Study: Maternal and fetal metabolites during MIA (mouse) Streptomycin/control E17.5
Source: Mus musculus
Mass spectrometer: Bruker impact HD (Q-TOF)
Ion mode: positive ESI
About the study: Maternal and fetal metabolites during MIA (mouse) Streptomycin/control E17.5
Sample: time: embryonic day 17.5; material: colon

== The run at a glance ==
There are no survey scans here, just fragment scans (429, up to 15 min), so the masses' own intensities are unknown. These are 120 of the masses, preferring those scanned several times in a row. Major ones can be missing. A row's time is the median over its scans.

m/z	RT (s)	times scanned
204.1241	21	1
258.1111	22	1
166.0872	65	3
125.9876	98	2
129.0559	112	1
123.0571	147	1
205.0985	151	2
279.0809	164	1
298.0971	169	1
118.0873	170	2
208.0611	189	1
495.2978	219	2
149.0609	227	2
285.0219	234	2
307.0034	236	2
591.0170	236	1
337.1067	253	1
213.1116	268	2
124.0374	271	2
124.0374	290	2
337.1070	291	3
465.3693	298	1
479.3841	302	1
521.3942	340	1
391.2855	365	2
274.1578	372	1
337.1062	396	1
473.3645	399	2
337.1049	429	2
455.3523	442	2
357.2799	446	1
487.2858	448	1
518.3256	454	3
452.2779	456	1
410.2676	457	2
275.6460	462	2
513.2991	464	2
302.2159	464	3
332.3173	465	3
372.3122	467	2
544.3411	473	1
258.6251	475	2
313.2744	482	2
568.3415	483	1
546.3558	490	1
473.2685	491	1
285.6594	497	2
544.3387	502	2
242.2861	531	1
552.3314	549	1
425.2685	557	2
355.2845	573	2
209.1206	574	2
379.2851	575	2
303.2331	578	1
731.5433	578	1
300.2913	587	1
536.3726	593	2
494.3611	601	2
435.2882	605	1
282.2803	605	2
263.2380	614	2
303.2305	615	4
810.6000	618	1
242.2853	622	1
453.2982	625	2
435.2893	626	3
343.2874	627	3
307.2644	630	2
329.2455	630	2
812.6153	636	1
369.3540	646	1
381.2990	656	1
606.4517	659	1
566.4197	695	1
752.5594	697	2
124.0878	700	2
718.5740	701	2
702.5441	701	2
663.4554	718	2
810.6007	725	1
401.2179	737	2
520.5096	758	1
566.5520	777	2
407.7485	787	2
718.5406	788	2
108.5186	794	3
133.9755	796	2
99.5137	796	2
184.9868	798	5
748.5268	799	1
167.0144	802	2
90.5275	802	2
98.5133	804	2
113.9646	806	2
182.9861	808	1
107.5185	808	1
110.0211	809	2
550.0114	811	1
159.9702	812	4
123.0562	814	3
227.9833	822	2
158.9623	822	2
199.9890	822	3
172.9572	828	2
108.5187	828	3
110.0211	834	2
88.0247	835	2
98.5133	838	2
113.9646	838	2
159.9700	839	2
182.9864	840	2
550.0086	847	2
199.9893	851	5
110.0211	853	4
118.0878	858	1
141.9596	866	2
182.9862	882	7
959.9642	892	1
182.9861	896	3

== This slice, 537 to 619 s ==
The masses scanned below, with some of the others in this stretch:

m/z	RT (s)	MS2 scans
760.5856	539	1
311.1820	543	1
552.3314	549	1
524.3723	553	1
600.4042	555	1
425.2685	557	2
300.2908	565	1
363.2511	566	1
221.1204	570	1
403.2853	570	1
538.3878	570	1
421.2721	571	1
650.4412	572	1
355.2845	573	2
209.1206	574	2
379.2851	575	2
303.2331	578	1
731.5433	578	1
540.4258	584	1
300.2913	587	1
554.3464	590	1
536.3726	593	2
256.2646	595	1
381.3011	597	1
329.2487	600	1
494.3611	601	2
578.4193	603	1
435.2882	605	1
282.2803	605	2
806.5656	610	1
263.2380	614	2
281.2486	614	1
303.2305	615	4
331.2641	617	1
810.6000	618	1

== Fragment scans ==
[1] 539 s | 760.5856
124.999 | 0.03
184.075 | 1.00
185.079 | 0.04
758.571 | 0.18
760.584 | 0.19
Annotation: PC 34:1, C42H82NO8P, [M+H]+; phosphatidylcholine by its class-specific fragments. Sum composition; the individual chains are not resolved.

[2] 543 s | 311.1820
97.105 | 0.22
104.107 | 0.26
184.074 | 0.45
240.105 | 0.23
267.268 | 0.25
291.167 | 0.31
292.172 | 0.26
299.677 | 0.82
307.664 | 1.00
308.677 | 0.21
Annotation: Formula: undetermined. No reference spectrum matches.

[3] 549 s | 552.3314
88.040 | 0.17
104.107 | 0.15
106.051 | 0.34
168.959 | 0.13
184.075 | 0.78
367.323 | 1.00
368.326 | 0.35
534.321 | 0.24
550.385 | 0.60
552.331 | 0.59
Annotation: Mass differences fit H2O to 534.321. Tentatively the lipid LPS 20:1 (C26H50NO9P, [M+H]+). Estimated probability 0.61.

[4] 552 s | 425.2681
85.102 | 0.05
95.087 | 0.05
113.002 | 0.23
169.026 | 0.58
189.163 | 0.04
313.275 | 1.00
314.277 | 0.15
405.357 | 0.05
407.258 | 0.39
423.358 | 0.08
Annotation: Mass differences fit H2O to 407.258. [M+H]+ of C20H41O7P; a weak lead is CCCCCCCCCCCCCCCC(=O)OCC(O)COP(=O)(O)OC or something close to it. Estimated probability 0.52. Class: Glycerophospholipids.
Chance of each structure for C20H41O7P [M+H]+:
  CCCCCCCCCCCCCCCC(=O)OCC(O)COP(=O)(O)OC (38%)
  CCCCCCCCCCCCCCCC(=O)OC(CO)COP(=O)(O)OC (in silico) (4%)
  none of these (58%)

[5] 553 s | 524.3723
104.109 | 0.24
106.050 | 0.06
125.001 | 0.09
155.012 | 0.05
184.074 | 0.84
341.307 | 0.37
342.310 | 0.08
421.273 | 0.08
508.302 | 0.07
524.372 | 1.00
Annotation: Fragments are those of a lysophosphatidylcholine. Mass fits LPC 18:0, C26H54NO7P, as [M+H]+.

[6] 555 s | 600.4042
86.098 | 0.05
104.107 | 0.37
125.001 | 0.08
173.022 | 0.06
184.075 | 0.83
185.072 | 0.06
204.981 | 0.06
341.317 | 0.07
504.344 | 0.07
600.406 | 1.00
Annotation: [M+H]+ of LPC 24:4, C32H58NO7P (rule-based lipid annotation). Double-bond position and branching are not determined.

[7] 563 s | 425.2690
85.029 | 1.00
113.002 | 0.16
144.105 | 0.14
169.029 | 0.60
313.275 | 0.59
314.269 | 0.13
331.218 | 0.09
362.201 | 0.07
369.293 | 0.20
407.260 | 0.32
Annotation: Mass differences fit H2O to 407.260. Ion formula probably C27H37O4+. Estimated probability 0.52.

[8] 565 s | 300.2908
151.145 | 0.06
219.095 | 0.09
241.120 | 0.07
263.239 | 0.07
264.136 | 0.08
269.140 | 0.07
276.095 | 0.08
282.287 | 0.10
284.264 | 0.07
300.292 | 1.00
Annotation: Ion formula probably C18H38NO2+.

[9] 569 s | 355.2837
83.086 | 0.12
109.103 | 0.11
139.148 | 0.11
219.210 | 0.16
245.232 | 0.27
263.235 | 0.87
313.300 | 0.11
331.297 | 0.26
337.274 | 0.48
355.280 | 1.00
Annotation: Mass differences fit H2O to 337.274. Formula: undetermined. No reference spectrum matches.

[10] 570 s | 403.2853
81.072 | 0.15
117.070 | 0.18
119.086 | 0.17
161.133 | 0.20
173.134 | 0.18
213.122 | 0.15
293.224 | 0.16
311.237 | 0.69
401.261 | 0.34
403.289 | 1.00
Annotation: Ion formula probably C25H39O4+.

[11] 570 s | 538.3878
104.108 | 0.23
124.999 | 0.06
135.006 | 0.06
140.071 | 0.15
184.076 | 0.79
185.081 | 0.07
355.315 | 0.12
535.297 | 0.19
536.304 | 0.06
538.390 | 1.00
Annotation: Lipid: LPC 19:0 (C27H56NO7P, [M+H]+).

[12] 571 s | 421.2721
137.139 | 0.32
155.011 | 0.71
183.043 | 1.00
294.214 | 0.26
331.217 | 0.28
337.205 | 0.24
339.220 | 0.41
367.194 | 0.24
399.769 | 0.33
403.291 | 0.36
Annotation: Ion formula probably C21H42O6P+. This ion alone may not settle the call.

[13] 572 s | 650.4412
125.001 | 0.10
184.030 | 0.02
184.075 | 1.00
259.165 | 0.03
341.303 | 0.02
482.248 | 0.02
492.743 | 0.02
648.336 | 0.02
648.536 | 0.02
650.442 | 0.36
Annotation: Likely the lipid PC 25:1;O (C33H64NO9P, [M+H]+). Estimated probability 0.76.

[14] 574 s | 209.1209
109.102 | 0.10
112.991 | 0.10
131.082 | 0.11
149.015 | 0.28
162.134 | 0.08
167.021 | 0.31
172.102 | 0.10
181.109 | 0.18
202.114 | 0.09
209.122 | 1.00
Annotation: Formula: undetermined. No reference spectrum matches.

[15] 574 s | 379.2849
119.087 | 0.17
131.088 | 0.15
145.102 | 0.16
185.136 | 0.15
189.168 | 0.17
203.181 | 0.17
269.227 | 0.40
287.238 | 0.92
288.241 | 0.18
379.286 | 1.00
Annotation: Likely formula C23H38O4 ([M+H]+, ion C23H39O4+). Estimated probability 0.96.

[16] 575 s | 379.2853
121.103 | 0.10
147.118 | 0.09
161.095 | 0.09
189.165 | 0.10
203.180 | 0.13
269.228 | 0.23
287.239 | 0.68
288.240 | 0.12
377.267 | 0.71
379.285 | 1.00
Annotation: The ion is C23H39O4+. Estimated probability 0.99.

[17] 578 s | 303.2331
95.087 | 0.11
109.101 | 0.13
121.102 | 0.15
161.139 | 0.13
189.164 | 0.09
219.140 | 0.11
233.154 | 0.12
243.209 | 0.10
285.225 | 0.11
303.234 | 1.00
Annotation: The ion is C20H31O2+. Estimated probability 1.00.

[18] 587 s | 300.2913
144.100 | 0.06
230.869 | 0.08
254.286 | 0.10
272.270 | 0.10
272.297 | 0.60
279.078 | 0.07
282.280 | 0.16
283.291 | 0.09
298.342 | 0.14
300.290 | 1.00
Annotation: Mass differences fit H2O to 282.280, CO to 272.297, CH2O2 to 254.286. Ion formula probably C18H38NO2+. Estimated probability 0.80.
Chance of each structure for C18H37NO2 [M+H]+:
  3-dehydro-sphinganine, CCCCCCCCCCCCCCCC(=O)C(N)CO (8%)
  none of these (92%)

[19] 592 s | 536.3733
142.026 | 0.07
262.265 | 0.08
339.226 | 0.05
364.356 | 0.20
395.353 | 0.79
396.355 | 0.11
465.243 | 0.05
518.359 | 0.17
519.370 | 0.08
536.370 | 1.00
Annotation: Mass differences fit C2H8NO4P to 395.353. Ion formula probably C27H55NO7P+. Estimated probability 0.85. Class: Glycerophospholipids.

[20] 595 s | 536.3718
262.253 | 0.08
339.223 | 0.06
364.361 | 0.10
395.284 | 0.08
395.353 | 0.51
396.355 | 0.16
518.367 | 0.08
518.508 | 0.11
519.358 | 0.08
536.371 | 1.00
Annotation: Mass differences fit C2H8NO4P to 395.353. Ion formula probably C27H55NO7P+. Estimated probability 0.80. Class: Glycerophospholipids.

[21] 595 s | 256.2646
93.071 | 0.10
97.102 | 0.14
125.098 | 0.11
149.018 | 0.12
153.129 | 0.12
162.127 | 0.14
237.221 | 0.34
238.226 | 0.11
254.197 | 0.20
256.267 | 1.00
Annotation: Formula: undetermined. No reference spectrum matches.

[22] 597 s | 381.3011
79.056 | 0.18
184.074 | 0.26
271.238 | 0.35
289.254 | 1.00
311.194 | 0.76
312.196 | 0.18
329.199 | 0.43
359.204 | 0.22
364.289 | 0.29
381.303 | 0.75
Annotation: Ion formula probably C23H41O4+. Some main peaks are unassigned, so the spectrum may be mixed.

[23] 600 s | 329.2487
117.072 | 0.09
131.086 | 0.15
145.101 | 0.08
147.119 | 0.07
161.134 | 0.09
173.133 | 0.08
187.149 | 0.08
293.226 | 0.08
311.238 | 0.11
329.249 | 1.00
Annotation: Tentative: FA 22:6 (C22H32O2, [M+H]+). Class: fatty acid.

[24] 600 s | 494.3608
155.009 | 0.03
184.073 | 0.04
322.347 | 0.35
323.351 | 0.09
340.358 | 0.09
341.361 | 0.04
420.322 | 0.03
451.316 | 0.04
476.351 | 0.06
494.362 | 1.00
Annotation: C25H52NO6P, [M+H]+: LPE O-20:1 or an isomer (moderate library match). Belongs to ether lysophosphatidylethanolamine.

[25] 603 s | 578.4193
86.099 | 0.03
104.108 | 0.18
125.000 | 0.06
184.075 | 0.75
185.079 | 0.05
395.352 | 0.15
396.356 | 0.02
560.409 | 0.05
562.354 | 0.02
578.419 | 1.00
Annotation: Fragments are those of a lysophosphatidylcholine. Mass fits LPC 22:1, C30H60NO7P, as [M+H]+.

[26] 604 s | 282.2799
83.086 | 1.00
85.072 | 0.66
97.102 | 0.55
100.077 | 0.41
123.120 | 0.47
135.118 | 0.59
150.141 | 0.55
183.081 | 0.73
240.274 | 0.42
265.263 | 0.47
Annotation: Formula: undetermined. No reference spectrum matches.

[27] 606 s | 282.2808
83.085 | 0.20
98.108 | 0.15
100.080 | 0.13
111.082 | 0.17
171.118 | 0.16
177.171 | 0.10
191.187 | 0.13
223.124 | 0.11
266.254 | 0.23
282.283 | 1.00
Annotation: Formula: undetermined. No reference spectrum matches.

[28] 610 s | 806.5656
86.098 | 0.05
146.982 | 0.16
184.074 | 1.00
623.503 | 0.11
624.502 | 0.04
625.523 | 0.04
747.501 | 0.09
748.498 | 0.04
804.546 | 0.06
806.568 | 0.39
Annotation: Likely formula C46H80NO8P ([M+H]+, ion C46H81NO8P+). Estimated probability 0.94. Class: Glycerophospholipids.

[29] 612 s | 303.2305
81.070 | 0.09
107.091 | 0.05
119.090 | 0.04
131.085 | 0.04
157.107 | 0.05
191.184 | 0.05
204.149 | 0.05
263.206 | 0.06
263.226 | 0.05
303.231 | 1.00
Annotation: The ion is C18H32NaO2+. This ion alone may not settle the call.

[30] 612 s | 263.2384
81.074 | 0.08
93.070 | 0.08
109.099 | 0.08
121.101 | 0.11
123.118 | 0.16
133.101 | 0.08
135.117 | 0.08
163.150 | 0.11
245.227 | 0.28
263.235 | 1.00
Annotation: Formula candidates: C18H31O+, score 0.92. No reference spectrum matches.

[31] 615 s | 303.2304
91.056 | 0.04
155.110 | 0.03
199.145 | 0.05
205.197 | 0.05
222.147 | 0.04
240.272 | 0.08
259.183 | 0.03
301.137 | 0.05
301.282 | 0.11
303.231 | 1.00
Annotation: The ion is C18H32NaO2+. This ion alone may not settle the call.

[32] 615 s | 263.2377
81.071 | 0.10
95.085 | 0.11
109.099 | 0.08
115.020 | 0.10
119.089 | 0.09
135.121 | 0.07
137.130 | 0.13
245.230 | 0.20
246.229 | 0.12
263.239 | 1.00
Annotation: The ion is C18H31O+.

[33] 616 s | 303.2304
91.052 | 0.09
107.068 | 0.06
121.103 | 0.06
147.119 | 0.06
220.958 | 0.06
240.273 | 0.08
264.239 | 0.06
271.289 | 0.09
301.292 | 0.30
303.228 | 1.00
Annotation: Formula: undetermined. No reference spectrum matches.

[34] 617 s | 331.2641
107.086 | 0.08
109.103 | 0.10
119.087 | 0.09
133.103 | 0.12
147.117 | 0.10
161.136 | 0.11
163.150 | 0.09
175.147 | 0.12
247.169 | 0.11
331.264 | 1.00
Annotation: The ion is C22H35O2+.

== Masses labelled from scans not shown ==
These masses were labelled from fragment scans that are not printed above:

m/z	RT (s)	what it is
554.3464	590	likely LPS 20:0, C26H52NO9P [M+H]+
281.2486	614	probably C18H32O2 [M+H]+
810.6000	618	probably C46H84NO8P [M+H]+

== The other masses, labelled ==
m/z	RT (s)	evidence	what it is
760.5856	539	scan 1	PC 34:1, C42H82NO8P [M+H]+
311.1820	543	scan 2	no label
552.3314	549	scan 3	tentatively LPS 20:1, C26H50NO9P [M+H]+
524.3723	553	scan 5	LPC 18:0, C26H54NO7P [M+H]+
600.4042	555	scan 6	LPC 24:4, C32H58NO7P [M+H]+
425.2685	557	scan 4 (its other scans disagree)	tentatively CCCCCCCCCCCCCCCC(=O)OCC(O)COP(=O)(O)OC or an isomer, C20H41O7P [M+H]+
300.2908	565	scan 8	tentatively C18H38NO2+
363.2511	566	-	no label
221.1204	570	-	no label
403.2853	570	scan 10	tentatively C25H39O4+
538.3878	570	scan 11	LPC 19:0, C27H56NO7P [M+H]+
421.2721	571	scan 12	tentatively C21H42O6P+
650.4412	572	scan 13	likely PC 25:1;O, C33H64NO9P [M+H]+
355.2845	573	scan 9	no label
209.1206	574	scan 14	no label
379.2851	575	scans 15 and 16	probably C23H38O4 [M+H]+
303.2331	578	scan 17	C20H31O2+
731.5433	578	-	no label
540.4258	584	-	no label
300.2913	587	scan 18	tentatively C18H38NO2+
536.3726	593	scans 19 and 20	tentatively C27H55NO7P+
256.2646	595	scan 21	no label
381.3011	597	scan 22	tentatively C23H41O4+ (the spectrum may be mixed)
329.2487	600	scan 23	tentatively FA 22:6 or an isomer, C22H32O2 [M+H]+
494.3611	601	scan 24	tentatively LPE O-20:1 or an isomer, C25H52NO6P [M+H]+
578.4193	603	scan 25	LPC 22:1, C30H60NO7P [M+H]+
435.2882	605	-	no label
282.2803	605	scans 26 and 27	no label
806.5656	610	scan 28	probably C46H80NO8P [M+H]+
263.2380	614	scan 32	probably C18H31O+
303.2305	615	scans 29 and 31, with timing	probably [M+Na]+ of the molecule that gives 281.2486 (C18H32O2)
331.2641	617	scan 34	probably C22H35O2+

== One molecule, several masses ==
- At 614 s, 2 masses probably come from one molecule, C18H32O2: 281.2486 [M+H]+ and 303.2305 [M+Na]+.